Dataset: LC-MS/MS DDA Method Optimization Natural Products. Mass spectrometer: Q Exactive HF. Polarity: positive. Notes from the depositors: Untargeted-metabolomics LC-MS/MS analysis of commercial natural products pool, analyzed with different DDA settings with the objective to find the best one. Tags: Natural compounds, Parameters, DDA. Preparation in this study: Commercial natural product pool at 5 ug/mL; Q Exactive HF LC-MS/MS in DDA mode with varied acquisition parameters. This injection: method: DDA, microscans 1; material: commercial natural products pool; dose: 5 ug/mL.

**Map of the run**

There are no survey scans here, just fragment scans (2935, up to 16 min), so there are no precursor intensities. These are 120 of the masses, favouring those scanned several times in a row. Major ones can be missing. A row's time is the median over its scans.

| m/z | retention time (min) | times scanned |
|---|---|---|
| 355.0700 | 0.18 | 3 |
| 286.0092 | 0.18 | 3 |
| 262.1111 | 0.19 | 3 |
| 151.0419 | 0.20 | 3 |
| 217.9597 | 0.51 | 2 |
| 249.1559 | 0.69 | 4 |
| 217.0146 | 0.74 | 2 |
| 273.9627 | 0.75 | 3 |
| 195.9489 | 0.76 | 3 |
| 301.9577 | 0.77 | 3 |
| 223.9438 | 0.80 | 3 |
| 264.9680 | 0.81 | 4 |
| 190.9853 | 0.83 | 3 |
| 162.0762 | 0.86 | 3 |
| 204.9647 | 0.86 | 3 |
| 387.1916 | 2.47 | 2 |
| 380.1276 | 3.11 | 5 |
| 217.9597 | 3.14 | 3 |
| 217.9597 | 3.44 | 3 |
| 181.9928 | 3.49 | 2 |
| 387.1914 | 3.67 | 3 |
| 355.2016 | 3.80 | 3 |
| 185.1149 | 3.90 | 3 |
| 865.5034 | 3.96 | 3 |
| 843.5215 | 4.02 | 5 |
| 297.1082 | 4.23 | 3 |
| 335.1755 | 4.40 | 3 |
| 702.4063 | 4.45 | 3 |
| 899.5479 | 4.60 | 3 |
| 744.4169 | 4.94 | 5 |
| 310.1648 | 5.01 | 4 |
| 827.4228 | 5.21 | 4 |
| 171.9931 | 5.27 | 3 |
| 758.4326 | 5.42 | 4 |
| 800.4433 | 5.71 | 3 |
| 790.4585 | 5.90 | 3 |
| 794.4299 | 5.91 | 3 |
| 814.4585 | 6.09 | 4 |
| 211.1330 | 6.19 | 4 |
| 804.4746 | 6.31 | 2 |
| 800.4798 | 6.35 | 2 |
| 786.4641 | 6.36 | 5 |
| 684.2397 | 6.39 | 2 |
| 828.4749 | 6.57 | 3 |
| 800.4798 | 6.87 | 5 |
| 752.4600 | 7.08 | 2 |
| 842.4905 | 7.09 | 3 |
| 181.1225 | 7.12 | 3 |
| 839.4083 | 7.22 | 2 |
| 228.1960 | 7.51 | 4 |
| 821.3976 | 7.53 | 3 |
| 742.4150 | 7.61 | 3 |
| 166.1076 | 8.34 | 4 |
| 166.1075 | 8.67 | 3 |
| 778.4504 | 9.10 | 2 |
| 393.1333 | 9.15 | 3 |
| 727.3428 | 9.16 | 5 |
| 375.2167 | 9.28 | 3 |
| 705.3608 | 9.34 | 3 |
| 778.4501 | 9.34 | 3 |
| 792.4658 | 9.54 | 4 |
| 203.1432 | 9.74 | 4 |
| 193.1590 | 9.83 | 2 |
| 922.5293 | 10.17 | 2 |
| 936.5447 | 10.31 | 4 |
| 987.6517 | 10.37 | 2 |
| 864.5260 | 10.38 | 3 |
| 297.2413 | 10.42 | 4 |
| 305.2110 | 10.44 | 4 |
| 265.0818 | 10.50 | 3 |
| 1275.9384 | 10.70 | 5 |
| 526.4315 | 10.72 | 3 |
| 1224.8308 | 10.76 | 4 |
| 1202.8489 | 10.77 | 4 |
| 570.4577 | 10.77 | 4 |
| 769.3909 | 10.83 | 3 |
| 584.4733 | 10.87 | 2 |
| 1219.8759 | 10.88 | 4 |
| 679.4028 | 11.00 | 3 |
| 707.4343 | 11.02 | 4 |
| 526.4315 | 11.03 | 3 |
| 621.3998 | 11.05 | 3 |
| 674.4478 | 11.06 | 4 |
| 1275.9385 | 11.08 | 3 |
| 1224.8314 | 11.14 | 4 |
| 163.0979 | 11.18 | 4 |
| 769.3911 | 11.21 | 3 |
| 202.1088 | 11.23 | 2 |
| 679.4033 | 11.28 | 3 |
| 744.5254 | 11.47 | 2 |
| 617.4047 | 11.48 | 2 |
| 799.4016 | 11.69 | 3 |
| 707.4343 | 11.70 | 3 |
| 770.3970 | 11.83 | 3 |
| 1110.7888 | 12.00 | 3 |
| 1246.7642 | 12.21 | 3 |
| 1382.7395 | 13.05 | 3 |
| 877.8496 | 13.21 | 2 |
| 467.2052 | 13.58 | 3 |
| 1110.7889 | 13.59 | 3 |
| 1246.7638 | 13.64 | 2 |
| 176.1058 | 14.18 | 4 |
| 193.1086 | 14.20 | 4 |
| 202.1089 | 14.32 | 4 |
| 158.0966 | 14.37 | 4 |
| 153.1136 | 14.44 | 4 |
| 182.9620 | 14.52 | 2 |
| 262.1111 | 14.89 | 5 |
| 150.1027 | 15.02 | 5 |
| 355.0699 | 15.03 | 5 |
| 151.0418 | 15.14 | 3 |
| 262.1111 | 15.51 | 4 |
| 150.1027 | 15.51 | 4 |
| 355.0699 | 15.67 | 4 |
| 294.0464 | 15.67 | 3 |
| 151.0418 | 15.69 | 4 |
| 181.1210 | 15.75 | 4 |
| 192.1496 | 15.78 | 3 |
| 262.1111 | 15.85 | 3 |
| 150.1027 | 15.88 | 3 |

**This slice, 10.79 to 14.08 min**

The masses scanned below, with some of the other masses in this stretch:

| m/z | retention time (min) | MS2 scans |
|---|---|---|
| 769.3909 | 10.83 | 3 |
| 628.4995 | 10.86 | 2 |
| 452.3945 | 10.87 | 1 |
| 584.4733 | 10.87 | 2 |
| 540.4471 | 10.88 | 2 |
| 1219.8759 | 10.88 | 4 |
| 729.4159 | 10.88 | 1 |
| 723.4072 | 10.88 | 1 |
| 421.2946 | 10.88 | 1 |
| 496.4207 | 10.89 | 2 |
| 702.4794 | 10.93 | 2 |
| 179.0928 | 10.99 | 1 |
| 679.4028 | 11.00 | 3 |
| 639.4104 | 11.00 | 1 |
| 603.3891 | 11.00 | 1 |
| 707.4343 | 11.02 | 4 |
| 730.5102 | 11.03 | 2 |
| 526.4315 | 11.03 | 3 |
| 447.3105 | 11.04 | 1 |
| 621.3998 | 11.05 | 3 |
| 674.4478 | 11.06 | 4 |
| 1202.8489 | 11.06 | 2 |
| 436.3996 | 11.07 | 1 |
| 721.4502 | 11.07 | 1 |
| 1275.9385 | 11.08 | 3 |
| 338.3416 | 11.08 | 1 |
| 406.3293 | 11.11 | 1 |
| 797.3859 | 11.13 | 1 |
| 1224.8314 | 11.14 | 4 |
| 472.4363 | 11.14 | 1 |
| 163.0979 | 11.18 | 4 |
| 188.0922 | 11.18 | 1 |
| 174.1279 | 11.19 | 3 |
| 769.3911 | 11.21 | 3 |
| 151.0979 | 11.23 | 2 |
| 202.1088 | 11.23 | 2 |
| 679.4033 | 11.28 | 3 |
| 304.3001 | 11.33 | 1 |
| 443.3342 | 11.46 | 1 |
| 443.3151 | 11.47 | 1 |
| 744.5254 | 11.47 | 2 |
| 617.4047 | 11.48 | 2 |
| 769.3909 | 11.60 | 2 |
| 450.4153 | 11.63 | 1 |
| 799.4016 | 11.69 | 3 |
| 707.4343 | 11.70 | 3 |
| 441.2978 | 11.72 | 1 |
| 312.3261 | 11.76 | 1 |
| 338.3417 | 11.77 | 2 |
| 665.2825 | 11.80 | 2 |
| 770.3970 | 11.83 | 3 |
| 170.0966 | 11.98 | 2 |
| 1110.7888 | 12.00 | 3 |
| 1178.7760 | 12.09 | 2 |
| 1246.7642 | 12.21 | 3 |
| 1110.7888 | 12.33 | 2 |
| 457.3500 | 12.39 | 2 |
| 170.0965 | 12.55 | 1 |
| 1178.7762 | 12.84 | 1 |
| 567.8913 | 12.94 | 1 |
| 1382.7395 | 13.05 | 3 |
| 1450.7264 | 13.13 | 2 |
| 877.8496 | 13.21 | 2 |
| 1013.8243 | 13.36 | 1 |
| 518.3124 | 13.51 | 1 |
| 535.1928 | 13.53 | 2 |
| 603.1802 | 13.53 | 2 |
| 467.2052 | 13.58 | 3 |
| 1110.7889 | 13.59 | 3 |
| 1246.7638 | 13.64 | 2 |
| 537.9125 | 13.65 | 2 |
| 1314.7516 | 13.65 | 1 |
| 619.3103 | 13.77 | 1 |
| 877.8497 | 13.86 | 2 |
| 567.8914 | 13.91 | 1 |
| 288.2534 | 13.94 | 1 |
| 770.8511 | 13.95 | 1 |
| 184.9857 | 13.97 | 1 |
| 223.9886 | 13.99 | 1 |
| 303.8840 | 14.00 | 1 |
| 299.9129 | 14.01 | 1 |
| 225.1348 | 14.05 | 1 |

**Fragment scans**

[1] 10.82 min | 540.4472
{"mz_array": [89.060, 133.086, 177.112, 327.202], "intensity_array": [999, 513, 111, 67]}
Tentatively CCCCCCCCCCCCCCOCCOCCOCCOCCOCCOCCOCCO or a related isomer (C28H58O8, [M+NH4]+). Class: Organooxygen compounds.
Assigned peaks:
- m/z 327.202 C14H31O8+

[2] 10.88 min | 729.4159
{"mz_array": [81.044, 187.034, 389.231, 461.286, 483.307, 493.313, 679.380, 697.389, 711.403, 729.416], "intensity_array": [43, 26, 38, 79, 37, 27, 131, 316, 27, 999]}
Mass differences fit CH4O to 697.389.

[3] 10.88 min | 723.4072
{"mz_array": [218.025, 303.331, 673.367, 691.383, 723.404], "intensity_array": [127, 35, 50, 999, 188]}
Tentative composition C40H60NaO10+. This scan alone may not settle the call.
Assigned peaks:
- m/z 691.383 C39H56NaO9+ (loss of CH4O)
- m/z 723.404 C40H60NaO10+ (precursor)

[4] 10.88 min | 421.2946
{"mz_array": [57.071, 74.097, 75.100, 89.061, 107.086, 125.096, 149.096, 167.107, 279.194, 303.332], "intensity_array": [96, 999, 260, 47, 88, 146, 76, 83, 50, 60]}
Tentative composition C25H41O5+. This scan alone may not settle the call. Some main peaks are unassigned, so the spectrum may be mixed.

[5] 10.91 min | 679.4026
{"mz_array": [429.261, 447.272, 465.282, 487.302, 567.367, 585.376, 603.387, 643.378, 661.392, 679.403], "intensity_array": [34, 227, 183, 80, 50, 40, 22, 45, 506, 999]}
Tentatively Monensin B, COC(C(C)C(=O)O)C(C)C1OC2(CCC(C)(C3CCC(C)(C4OC(C5OC(O)(CO)C(C)CC5C)CC4C)O3)O2)CC(O)C1C or a related isomer (C35H60O11, [M+Na]+). Class: Fatty Acyls.
Assigned peaks:
- m/z 429.261 C24H38NaO5+
- m/z 447.272 C24H40NaO6+
- m/z 465.282 C24H42NaO7+
- m/z 487.302 C27H44NaO6+
- m/z 585.376 C33H54NaO7+ (loss of C2H6O4)
- m/z 603.387 C33H56NaO8+ (loss of C2H4O3)
- m/z 661.392 C35H58NaO10+ (loss of H2O)
- m/z 679.403 C35H60NaO11+ (precursor)
Possible structures for C35H60O11 [M+Na]+ (probability):
- Monensin B, COC(C(C)C(=O)O)C(C)C1OC2(CCC(C)(C3CCC(C)(C4OC(C5OC(O)(CO)C(C)CC5C)CC4C)O3)O2)CC(O)C1C (43%)
- something else (57%)

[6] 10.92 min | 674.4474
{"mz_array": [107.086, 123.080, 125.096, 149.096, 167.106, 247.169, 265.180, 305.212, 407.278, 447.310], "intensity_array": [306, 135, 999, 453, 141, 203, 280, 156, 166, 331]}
Appears at about the same time as scan 5, and the two masses fit one molecule, C35H60O11, as [M+Na]+ there and [M+NH4]+ here. Tentatively Monensin B, COC(C(C)C(=O)O)C(C)C1OC2(CCC(C)(C3CCC(C)(C4OC(C5OC(O)(CO)C(C)CC5C)CC4C)O3)O2)CC(O)C1C or a related isomer (C35H60O11, [M+NH4]+). Class: Fatty Acyls.
Assigned peaks:
- m/z 107.086 C8H11+
- m/z 123.080 C8H11O+
- m/z 125.096 C8H13O+
- m/z 149.096 C10H13O+
- m/z 167.106 C10H15O2+
- m/z 247.169 C16H23O2+
- m/z 265.180 C16H25O3+
- m/z 305.212 C19H29O3+
Possible structures for C35H60O11 [M+NH4]+ (probability):
- Monensin B, COC(C(C)C(=O)O)C(C)C1OC2(CCC(C)(C3CCC(C)(C4OC(C5OC(O)(CO)C(C)CC5C)CC4C)O3)O2)CC(O)C1C (42%)
- CCC1(C2OC(C3OC(O)(CO)C(C)CC3C)CC2C)CCC(C2(C)CCC3(CC(O)C(C)C(C(C)C(O)C(C)C(=O)O)O3)O2)O1 (5%)
- something else (53%)

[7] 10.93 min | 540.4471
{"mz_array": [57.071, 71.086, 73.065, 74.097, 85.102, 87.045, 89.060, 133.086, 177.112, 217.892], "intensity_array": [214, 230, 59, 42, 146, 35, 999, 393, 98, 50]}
Tentatively CCCCCCCCCCCCCCOCCOCCOCCOCCOCCOCCOCCO or a related isomer (C28H58O8, [M+NH4]+). Class: Organooxygen compounds.
Assigned peaks:
- m/z 57.071 C4H9+
- m/z 71.086 C5H11+
- m/z 73.065 C4H9O+
- m/z 85.102 C6H13+

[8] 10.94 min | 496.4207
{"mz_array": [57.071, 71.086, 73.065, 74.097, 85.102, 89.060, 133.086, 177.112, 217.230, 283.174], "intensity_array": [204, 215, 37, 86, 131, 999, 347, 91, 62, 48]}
Tentatively 3,6,9,12,15,18-Hexaoxadotriacontan-1-ol, CCCCCCCCCCCCCCOCCOCCOCCOCCOCCOCCO or a related isomer (C26H54O7, [M+NH4]+). Class: Organooxygen compounds.
Assigned peaks:
- m/z 57.071 C4H9+
- m/z 71.086 C5H11+
- m/z 85.102 C6H13+

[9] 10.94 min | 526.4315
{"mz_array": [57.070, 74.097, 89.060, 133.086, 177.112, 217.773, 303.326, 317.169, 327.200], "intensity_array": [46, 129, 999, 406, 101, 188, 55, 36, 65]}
Tentative composition C27H60NO8+. Class: Organooxygen compounds.
Assigned peaks:
- m/z 57.070 C4H9+
Possible structures for C27H56O8 [M+NH4]+ (probability):
- CCCCCCCCCCCCCOCCOCCOCCOCCOCCOCCOCCO (24%)
- CC(C)CCCCCCCCCCOCCOCCOCCOCCOCCOCCOCCO (3%)
- CCCCCCCCCCCC(C)OCCOCCOCCOCCOCCOCCOCCO (in silico) (3%)
- something else (70%)

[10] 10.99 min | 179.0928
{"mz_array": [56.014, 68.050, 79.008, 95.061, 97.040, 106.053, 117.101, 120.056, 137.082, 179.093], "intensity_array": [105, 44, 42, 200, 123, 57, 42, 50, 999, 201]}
Likely formula C8H10N4O ([M+H]+, ion C8H11N4O+).
Assigned peaks:
- m/z 56.014 C2H2NO+
- m/z 68.050 C4H6N+
- m/z 95.061 C5H7N2+ (loss of C3H4N2O)
- m/z 97.040 C4H5N2O+ (loss of C4H6N2)
- m/z 120.056 C6H6N3+ (loss of C2H5NO)
- m/z 137.082 C6H9N4+ (loss of C2H2O)
- m/z 179.093 C8H11N4O+ (precursor)

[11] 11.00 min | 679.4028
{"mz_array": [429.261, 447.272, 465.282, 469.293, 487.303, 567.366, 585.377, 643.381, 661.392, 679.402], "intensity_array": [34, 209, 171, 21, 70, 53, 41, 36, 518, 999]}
Tentatively Monensin B, COC(C(C)C(=O)O)C(C)C1OC2(CCC(C)(C3CCC(C)(C4OC(C5OC(O)(CO)C(C)CC5C)CC4C)O3)O2)CC(O)C1C or a related isomer (C35H60O11, [M+Na]+). Class: Fatty Acyls.
Assigned peaks:
- m/z 429.261 C24H38NaO5+
- m/z 447.272 C24H40NaO6+
- m/z 465.282 C24H42NaO7+
- m/z 487.303 C27H44NaO6+
- m/z 585.377 C33H54NaO7+ (loss of C2H6O4)
- m/z 661.392 C35H58NaO10+ (loss of H2O)
- m/z 679.402 C35H60NaO11+ (precursor)
Possible structures for C35H60O11 [M+Na]+ (probability):
- Monensin B, COC(C(C)C(=O)O)C(C)C1OC2(CCC(C)(C3CCC(C)(C4OC(C5OC(O)(CO)C(C)CC5C)CC4C)O3)O2)CC(O)C1C (43%)
- something else (57%)

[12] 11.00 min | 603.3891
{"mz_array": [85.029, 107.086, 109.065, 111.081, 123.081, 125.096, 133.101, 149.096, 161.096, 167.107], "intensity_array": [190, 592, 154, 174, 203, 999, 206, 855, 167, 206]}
Tentative composition C35H55O8+.
Assigned peaks:
- m/z 85.029 C4H5O2+
- m/z 107.086 C8H11+
- m/z 109.065 C7H9O+
- m/z 111.081 C7H11O+
- m/z 123.081 C8H11O+
- m/z 125.096 C8H13O+
- m/z 133.101 C10H13+
- m/z 149.096 C10H13O+
- m/z 161.096 C11H13O+
- m/z 167.107 C10H15O2+

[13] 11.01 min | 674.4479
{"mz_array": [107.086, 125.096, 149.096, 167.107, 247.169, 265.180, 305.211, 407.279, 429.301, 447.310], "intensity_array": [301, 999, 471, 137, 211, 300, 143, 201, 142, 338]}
Appears at about the same time as scan 5, and the two masses fit one molecule, C35H60O11, as [M+Na]+ there and [M+NH4]+ here. Tentatively Monensin B, COC(C(C)C(=O)O)C(C)C1OC2(CCC(C)(C3CCC(C)(C4OC(C5OC(O)(CO)C(C)CC5C)CC4C)O3)O2)CC(O)C1C or a related isomer (C35H60O11, [M+NH4]+). Class: Fatty Acyls.
Assigned peaks:
- m/z 107.086 C8H11+
- m/z 125.096 C8H13O+
- m/z 149.096 C10H13O+
- m/z 167.107 C10H15O2+
- m/z 247.169 C16H23O2+
- m/z 265.180 C16H25O3+
- m/z 305.211 C19H29O3+
- m/z 407.279 C24H39O5+
Possible structures for C35H60O11 [M+NH4]+ (probability):
- Monensin B, COC(C(C)C(=O)O)C(C)C1OC2(CCC(C)(C3CCC(C)(C4OC(C5OC(O)(CO)C(C)CC5C)CC4C)O3)O2)CC(O)C1C (42%)
- CCC1(C2OC(C3OC(O)(CO)C(C)CC3C)CC2C)CCC(C2(C)CCC3(CC(O)C(C)C(C(C)C(O)C(C)C(=O)O)O3)O2)O1 (5%)
- something else (53%)

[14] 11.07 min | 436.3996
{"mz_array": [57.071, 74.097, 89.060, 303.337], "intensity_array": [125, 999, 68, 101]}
The ion is C24H54NO5+. Class: Organooxygen compounds. This scan alone may not settle the call.
Assigned peaks:
- m/z 57.071 C4H9+

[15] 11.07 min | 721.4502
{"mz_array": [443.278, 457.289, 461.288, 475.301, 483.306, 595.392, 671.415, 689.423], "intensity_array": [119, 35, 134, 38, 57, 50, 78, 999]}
Likely formula C38H66O11 ([M+Na]+, ion C38H66NaO11+). This scan alone may not settle the call.
Assigned peaks:
- m/z 443.278 C25H40NaO5+
- m/z 461.288 C25H42NaO6+
- m/z 689.423 C37H62NaO10+ (loss of CH4O)

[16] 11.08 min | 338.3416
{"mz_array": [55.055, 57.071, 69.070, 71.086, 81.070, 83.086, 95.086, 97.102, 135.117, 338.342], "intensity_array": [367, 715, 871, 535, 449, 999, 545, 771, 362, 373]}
Likely formula C22H43NO ([M+H]+, ion C22H44NO+). Class: Fatty Acyls.
Assigned peaks:
- m/z 55.055 C4H7+
- m/z 57.071 C4H9+
- m/z 69.070 C5H9+
- m/z 71.086 C5H11+
- m/z 81.070 C6H9+
- m/z 83.086 C6H11+
- m/z 95.086 C7H11+
- m/z 97.102 C7H13+
- m/z 135.117 C10H15+
- m/z 338.342 C22H44NO+ (precursor)

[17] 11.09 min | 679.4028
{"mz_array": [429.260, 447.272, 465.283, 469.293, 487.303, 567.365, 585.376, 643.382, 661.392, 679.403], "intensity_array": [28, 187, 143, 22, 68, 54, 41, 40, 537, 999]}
Tentatively Monensin B, COC(C(C)C(=O)O)C(C)C1OC2(CCC(C)(C3CCC(C)(C4OC(C5OC(O)(CO)C(C)CC5C)CC4C)O3)O2)CC(O)C1C or a related isomer (C35H60O11, [M+Na]+). Class: Fatty Acyls.
Assigned peaks:
- m/z 429.260 C24H38NaO5+
- m/z 447.272 C24H40NaO6+
- m/z 465.283 C24H42NaO7+
- m/z 469.293 C27H42NaO5+
- m/z 487.303 C27H44NaO6+
- m/z 585.376 C33H54NaO7+ (loss of C2H6O4)
- m/z 661.392 C35H58NaO10+ (loss of H2O)
- m/z 679.403 C35H60NaO11+ (precursor)
Possible structures for C35H60O11 [M+Na]+ (probability):
- Monensin B, COC(C(C)C(=O)O)C(C)C1OC2(CCC(C)(C3CCC(C)(C4OC(C5OC(O)(CO)C(C)CC5C)CC4C)O3)O2)CC(O)C1C (43%)
- something else (57%)

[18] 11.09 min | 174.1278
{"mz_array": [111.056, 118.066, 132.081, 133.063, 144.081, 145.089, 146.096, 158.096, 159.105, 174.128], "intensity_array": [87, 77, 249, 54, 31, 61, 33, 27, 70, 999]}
[M+H]+ of C12H15N, probably 2,2,4-Trimethyl-1,2-dihydroquinoline, CC1=CC(C)(C)Nc2ccccc21. Class: Quinolines and derivatives.
Assigned peaks:
- m/z 118.066 C8H8N+ (loss of C4H8)
- m/z 132.081 C9H10N+ (loss of C3H6)
- m/z 144.081 C10H10N+ (loss of C2H6)
- m/z 145.089 C10H11N+•
- m/z 146.096 C10H12N+ (loss of C2H4)
- m/z 158.096 C11H12N+ (loss of CH4)
- m/z 159.105 C11H13N+•
- m/z 174.128 C12H16N+ (precursor)
Possible structures for C12H15N [M+H]+ (probability):
- 2,2,4-Trimethyl-1,2-dihydroquinoline, CC1=CC(C)(C)Nc2ccccc21 (84%)
- something else (16%)

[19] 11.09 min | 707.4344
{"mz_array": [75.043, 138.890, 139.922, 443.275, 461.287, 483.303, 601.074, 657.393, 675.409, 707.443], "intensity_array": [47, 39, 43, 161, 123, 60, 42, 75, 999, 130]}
Likely formula C37H64O11 ([M+Na]+, ion C37H64NaO11+). Class: Fatty Acyls. This scan alone may not settle the call.
Assigned peaks:
- m/z 75.043 C3H7O2+
- m/z 461.287 C25H42NaO6+
- m/z 675.409 C36H60NaO10+ (loss of CH4O)
- m/z 707.443 C37H64NaO11+ (precursor)

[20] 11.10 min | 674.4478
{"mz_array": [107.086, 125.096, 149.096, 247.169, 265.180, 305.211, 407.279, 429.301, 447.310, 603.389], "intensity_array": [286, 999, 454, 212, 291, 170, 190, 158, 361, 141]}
Elutes with scan 5, and the two masses fit one molecule, C35H60O11, as [M+Na]+ there and [M+NH4]+ here. Tentatively Monensin B, COC(C(C)C(=O)O)C(C)C1OC2(CCC(C)(C3CCC(C)(C4OC(C5OC(O)(CO)C(C)CC5C)CC4C)O3)O2)CC(O)C1C or a related isomer (C35H60O11, [M+NH4]+). Class: Fatty Acyls.
Assigned peaks:
- m/z 107.086 C8H11+
- m/z 125.096 C8H13O+
- m/z 149.096 C10H13O+
- m/z 247.169 C16H23O2+
- m/z 265.180 C16H25O3+
- m/z 305.211 C19H29O3+
- m/z 407.279 C24H39O5+
- m/z 603.389 C35H55O8+
Possible structures for C35H60O11 [M+NH4]+ (probability):
- Monensin B, COC(C(C)C(=O)O)C(C)C1OC2(CCC(C)(C3CCC(C)(C4OC(C5OC(O)(CO)C(C)CC5C)CC4C)O3)O2)CC(O)C1C (42%)
- CCC1(C2OC(C3OC(O)(CO)C(C)CC3C)CC2C)CCC(C2(C)CCC3(CC(O)C(C)C(C(C)C(O)C(C)C(=O)O)O3)O2)O1 (5%)
- something else (53%)

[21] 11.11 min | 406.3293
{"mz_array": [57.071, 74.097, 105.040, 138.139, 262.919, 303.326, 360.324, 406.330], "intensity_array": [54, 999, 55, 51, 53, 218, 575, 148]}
Tentative composition C23H45NNaO3+. This scan alone may not settle the call.
Assigned peaks:
- m/z 57.071 C4H9+
- m/z 74.097 C4H12N+
- m/z 360.324 C22H43NNaO+ (loss of CH2O2)
- m/z 406.330 C23H45NNaO3+ (precursor)
Possible structures for C23H45NO3 [M+Na]+ (probability):
- Serinolamide A, CCCCCCCCCCCCCC=CCCC(=O)N(C)C(CO)COC (21%)
- something else (79%)

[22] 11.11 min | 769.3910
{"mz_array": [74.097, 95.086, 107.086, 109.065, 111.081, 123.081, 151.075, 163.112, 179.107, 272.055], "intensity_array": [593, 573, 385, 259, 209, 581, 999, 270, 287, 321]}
Likely formula C41H56N2O12 ([M+H]+, ion C41H57N2O12+).
Assigned peaks:
- m/z 74.097 C4H12N+
- m/z 95.086 C7H11+
- m/z 107.086 C8H11+
- m/z 109.065 C7H9O+
- m/z 111.081 C7H11O+
- m/z 123.081 C8H11O+
- m/z 151.075 C9H11O2+
- m/z 163.112 C11H15O+
- m/z 179.107 C11H15O2+
- m/z 272.055 C14H10NO5+
Possible structures for C41H56N2O12 [M+H]+ (probability):
- CCN(CC)C(=O)COc1cc2c(O)c3c(O)c(C)c4c(c13)C(=O)C(C)(OC=CC(OC)C(C)C(O)C(C)C(O)C(C)C(O)C(C)C=CC=C(C)C(=O)N2)O4 (29%)
- CCCNCc1c2c(O)c3c(O)c(C)c4c(c3c1O)C(=O)C(C)(OC=CC(OC)C(C)C(OC(C)=O)C(C)C(O)C(C)C(O)C(C)C=CC=C(C)C(=O)N2)O4 (7%)
- something else (64%)

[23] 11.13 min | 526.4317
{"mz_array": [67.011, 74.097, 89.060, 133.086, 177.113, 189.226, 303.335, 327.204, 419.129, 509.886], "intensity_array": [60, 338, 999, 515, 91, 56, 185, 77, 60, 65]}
Tentative composition C27H60NO8+. Class: Organooxygen compounds.

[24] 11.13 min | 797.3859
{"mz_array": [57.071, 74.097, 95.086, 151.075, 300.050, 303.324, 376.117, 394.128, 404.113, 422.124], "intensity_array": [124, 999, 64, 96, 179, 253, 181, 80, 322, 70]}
Likely formula C42H56N2O13 ([M+H]+, ion C42H57N2O13+). This scan alone may not settle the call.
Assigned peaks:
- m/z 57.071 C4H9+
- m/z 74.097 C4H12N+
- m/z 95.086 C7H11+
- m/z 151.075 C9H11O2+
- m/z 300.050 C15H10NO6+
- m/z 394.128 C22H20NO6+
- m/z 404.113 C23H18NO6+
- m/z 422.124 C23H20NO7+

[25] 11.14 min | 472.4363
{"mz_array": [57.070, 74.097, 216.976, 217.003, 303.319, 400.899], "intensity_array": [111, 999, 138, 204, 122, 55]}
Tentative composition C28H58NO4+. This scan alone may not settle the call.
Assigned peaks:
- m/z 57.070 C4H9+
- m/z 74.097 C4H12N+

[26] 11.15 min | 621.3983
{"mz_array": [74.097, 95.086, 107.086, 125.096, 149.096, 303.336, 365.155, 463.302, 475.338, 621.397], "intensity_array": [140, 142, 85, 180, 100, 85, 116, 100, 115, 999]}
The ion is C35H57O9+. This scan alone may not settle the call.
Assigned peaks:
- m/z 95.086 C7H11+
- m/z 107.086 C8H11+
- m/z 125.096 C8H13O+
- m/z 149.096 C10H13O+
- m/z 621.397 C35H57O9+ (precursor)

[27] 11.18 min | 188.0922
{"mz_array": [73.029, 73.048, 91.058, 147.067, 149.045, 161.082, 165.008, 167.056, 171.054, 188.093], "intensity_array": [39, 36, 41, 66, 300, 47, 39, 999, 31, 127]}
Reads as siloxane background ion.

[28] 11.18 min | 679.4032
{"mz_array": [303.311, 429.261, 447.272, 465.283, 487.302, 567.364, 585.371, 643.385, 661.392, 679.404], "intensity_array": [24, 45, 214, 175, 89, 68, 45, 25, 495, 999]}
Tentatively Monensin B, COC(C(C)C(=O)O)C(C)C1OC2(CCC(C)(C3CCC(C)(C4OC(C5OC(O)(CO)C(C)CC5C)CC4C)O3)O2)CC(O)C1C or a related isomer (C35H60O11, [M+Na]+). Class: Fatty Acyls.
Assigned peaks:
- m/z 429.261 C24H38NaO5+
- m/z 447.272 C24H40NaO6+
- m/z 465.283 C24H42NaO7+
- m/z 487.302 C27H44NaO6+
- m/z 661.392 C35H58NaO10+ (loss of H2O)
- m/z 679.404 C35H60NaO11+ (precursor)
Possible structures for C35H60O11 [M+Na]+ (probability):
- Monensin B, COC(C(C)C(=O)O)C(C)C1OC2(CCC(C)(C3CCC(C)(C4OC(C5OC(O)(CO)C(C)CC5C)CC4C)O3)O2)CC(O)C1C (43%)
- something else (57%)

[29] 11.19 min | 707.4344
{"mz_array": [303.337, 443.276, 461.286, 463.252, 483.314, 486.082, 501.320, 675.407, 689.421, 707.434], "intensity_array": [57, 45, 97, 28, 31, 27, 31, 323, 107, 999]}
Likely formula C37H64O11 ([M+Na]+, ion C37H64NaO11+). Class: Fatty Acyls.
Assigned peaks:
- m/z 443.276 C25H40NaO5+
- m/z 463.252 C20H40NaO10+
- m/z 501.320 C28H46NaO6+
- m/z 675.407 C36H60NaO10+ (loss of CH4O)
- m/z 707.434 C37H64NaO11+ (precursor)
Possible structures for C37H64O11 [M+Na]+ (probability):
- CCC1(C2OC(C3OC(O)(CO)C(C)CC3C)CC2C)CCC(C2(C)CCC3(CC(O)C(C)C(C(C)C(OC)C(C)C(=O)OC)O3)O2)O1 (12%)
- Kijimicin, CCC(O)C1(C)CC(C)C(O)(C2CC(C)C(C3(C)CCC(C4CCC5(O4)OC(C(C)C(OC)C(C)C(=O)O)C(C)C(OC)C5C)O3)O2)O1 (7%)
- CCC1(C2OC(C3OC(O)(CO)C(C)CC3C)CC2C)CCC(C2(C)CCC3(CC(OC)C(C)C(C(C)C(OC)C(C)C(=O)O)O3)O2)O1 (7%)
- CCC1(C2CCC(CC)(C3OC(C4OC(O)(CO)C(C)CC4C)CC3C)O2)CCC2(CC(O)C(C)C(C(C)C(OC)C(C)C(=O)O)O2)O1 (3%)
- something else (71%)

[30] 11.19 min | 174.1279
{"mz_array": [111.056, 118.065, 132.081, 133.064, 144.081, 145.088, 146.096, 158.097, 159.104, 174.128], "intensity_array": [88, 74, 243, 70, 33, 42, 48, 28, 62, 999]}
[M+H]+ of C12H15N, probably 2,2,4-Trimethyl-1,2-dihydroquinoline, CC1=CC(C)(C)Nc2ccccc21. Class: Quinolines and derivatives.
Assigned peaks:
- m/z 118.065 C8H8N+ (loss of C4H8)
- m/z 132.081 C9H10N+ (loss of C3H6)
- m/z 144.081 C10H10N+ (loss of C2H6)
- m/z 145.088 C10H11N+•
- m/z 146.096 C10H12N+ (loss of C2H4)
- m/z 158.097 C11H12N+ (loss of CH4)
- m/z 159.104 C11H13N+•
- m/z 174.128 C12H16N+ (precursor)
Possible structures for C12H15N [M+H]+ (probability):
- 2,2,4-Trimethyl-1,2-dihydroquinoline, CC1=CC(C)(C)Nc2ccccc21 (84%)
- something else (16%)

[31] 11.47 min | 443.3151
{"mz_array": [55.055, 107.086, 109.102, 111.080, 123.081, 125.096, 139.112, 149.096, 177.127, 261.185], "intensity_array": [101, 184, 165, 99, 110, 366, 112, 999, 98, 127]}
The ion is C28H43O4+.
Assigned peaks:
- m/z 55.055 C4H7+
- m/z 107.086 C8H11+
- m/z 109.102 C8H13+
- m/z 111.080 C7H11O+
- m/z 123.081 C8H11O+
- m/z 125.096 C8H13O+
- m/z 139.112 C9H15O+
- m/z 149.096 C10H13O+
- m/z 177.127 C12H17O+
- m/z 261.185 C17H25O2+

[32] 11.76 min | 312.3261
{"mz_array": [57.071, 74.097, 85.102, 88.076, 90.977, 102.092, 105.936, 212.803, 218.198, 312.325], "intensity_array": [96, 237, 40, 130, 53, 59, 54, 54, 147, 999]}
Likely formula C20H41NO ([M+H]+, ion C20H42NO+). Class: Fatty Acyls.
Assigned peaks:
- m/z 57.071 C4H9+
- m/z 74.097 C4H12N+
- m/z 85.102 C6H13+
- m/z 88.076 C4H10NO+
- m/z 102.092 C5H12NO+
- m/z 312.325 C20H42NO+ (precursor)

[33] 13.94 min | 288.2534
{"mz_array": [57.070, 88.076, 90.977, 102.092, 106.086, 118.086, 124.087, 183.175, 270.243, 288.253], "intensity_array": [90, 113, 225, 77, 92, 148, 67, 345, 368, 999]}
The ion is C16H34NO3+.
Assigned peaks:
- m/z 57.070 C4H9+
- m/z 88.076 C4H10NO+
- m/z 102.092 C5H12NO+
- m/z 106.086 C4H12NO2+
- m/z 118.086 C5H12NO2+
- m/z 183.175 C12H23O+
- m/z 270.243 C16H32NO2+ (loss of H2O)
- m/z 288.253 C16H34NO3+ (precursor)

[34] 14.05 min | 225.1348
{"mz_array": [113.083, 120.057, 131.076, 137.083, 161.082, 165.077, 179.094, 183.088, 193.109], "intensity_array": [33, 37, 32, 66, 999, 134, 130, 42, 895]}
The ion is C10H17N4O2+.
Assigned peaks:
- m/z 137.083 C6H9N4+ (loss of C4H8O2)
- m/z 161.082 C8H9N4+
- m/z 165.077 C7H9N4O+ (loss of C3H8O)
- m/z 179.094 C8H11N4O+ (loss of C2H6O)
- m/z 183.088 C7H11N4O2+ (loss of C3H6)
- m/z 193.109 C9H13N4O+ (loss of CH4O)

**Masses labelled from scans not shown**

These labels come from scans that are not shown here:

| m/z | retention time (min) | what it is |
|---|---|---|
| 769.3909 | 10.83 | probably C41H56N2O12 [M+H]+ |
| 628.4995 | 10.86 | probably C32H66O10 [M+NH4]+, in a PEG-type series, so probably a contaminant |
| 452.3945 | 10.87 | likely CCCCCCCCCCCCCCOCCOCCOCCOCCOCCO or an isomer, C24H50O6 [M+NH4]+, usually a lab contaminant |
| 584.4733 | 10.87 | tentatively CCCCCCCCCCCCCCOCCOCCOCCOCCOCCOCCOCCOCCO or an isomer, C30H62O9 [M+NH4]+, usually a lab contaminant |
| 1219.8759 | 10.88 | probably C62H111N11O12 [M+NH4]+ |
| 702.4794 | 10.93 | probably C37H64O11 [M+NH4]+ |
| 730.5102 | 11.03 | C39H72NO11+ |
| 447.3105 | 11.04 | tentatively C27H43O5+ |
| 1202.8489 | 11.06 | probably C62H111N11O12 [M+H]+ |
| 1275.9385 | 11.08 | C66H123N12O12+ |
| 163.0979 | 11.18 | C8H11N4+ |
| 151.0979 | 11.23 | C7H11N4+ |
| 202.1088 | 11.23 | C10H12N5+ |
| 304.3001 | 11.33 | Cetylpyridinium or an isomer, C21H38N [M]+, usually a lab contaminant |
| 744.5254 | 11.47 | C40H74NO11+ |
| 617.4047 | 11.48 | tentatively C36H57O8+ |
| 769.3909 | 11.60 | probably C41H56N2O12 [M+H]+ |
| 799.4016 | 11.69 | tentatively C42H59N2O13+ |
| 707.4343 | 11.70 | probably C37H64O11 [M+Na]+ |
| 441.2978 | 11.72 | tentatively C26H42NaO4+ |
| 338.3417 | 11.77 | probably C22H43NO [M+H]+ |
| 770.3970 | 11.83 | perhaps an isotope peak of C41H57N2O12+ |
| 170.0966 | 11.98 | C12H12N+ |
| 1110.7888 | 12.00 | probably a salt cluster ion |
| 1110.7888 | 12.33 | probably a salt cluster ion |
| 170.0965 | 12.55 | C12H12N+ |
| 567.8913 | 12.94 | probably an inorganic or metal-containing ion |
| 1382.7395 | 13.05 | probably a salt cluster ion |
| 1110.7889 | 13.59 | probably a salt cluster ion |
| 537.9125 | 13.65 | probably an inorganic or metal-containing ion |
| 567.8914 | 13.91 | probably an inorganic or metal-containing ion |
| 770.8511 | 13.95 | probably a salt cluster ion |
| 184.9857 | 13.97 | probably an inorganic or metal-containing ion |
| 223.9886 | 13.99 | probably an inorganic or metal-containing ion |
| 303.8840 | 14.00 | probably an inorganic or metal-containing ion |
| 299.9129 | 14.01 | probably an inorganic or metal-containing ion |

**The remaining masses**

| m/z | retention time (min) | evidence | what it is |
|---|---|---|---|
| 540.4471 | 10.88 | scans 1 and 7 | tentatively CCCCCCCCCCCCCCOCCOCCOCCOCCOCCOCCOCCO or an isomer, C28H58O8 [M+NH4]+, usually a lab contaminant |
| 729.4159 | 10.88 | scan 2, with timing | probably [M+2Na-H]+ of the molecule that gives 702.4794 (C37H64O11) |
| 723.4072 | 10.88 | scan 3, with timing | tentatively C40H60NaO10+, though it may just be [M+K]+ of the molecule that gives 702.4794 (C37H64O11) |
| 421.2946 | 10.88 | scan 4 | tentatively C25H41O5+ (the spectrum may be mixed) |
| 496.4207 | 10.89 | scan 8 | tentatively 3,6,9,12,15,18-Hexaoxadotriacontan-1-ol or an isomer, C26H54O7 [M+NH4]+, usually a lab contaminant |
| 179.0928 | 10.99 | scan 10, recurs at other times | probably C8H10N4O [M+H]+ (perhaps background, or a peak's tail) |
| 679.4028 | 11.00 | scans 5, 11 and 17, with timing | probably [M+Na]+ of the molecule that gives 674.4478 (tentatively Monensin B or an isomer) |
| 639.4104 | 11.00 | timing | probably [M+H-H2O]+ of the molecule that gives 674.4478 (tentatively Monensin B or an isomer) |
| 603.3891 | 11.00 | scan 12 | tentatively C35H55O8+ |
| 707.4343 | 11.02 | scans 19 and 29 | probably C37H64O11 [M+Na]+ |
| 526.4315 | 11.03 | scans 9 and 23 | tentatively C27H60NO8+, in a PEG-type series, so probably a contaminant |
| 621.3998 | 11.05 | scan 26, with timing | probably [M+H-2H2O]+ of the molecule that gives 674.4478 (tentatively Monensin B or an isomer) |
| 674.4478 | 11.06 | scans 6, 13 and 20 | tentatively Monensin B or an isomer, C35H60O11 [M+NH4]+ |
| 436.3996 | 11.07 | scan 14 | probably C24H54NO5+, in a PEG-type series, so probably a contaminant |
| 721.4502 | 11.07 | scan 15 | probably C38H66O11 [M+Na]+ |
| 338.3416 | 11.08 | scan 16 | probably C22H43NO [M+H]+ |
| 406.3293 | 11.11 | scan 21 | tentatively C23H45NNaO3+ |
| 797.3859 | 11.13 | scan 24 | probably C42H56N2O13 [M+H]+ |
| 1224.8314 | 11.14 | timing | probably [M+Na]+ of the molecule that gives 1202.8489 (C62H111N11O12) |
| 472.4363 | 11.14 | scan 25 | tentatively C28H58NO4+ |
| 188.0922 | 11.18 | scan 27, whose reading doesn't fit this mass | unassigned |
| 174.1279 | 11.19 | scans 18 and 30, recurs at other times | likely 2,2,4-Trimethyl-1,2-dihydroquinoline, C12H15N [M+H]+, usually a lab contaminant (perhaps background, or a peak's tail) |
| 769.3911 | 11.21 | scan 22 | probably C41H56N2O12 [M+H]+ |
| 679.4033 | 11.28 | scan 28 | tentatively Monensin B or an isomer, C35H60O11 [M+Na]+ |
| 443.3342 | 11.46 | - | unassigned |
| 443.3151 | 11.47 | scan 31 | C28H43O4+ |
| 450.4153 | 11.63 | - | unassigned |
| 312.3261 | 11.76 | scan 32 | probably C20H41NO [M+H]+ |
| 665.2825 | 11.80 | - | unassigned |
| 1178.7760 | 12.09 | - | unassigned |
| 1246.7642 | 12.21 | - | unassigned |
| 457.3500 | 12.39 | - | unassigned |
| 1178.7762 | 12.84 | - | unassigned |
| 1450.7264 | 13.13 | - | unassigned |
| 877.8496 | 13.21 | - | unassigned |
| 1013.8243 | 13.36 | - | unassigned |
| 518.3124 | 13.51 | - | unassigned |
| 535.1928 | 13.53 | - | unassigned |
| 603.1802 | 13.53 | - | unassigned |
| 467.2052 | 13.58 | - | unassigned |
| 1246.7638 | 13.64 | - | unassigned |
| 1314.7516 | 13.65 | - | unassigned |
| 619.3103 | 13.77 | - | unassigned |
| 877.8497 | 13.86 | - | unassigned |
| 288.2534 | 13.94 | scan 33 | C16H34NO3+ |
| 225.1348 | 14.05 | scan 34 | C10H17N4O2+ |

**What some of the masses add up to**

- At 10.93 min, 2 masses probably come from one molecule, C37H64O11: 702.4794 [M+NH4]+ and 729.4159 [M+2Na-H]+.
- At 11.06 min, 4 masses probably come from one molecule, tentatively Monensin B or an isomer (C35H60O11): 674.4478 [M+NH4]+, 679.4028 [M+Na]+, 639.4104 [M+H-H2O]+ and 621.3998 [M+H-2H2O]+.
- At 11.06 min, 2 masses probably come from one molecule, C62H111N11O12: 1202.8489 [M+H]+ and 1224.8314 [M+Na]+.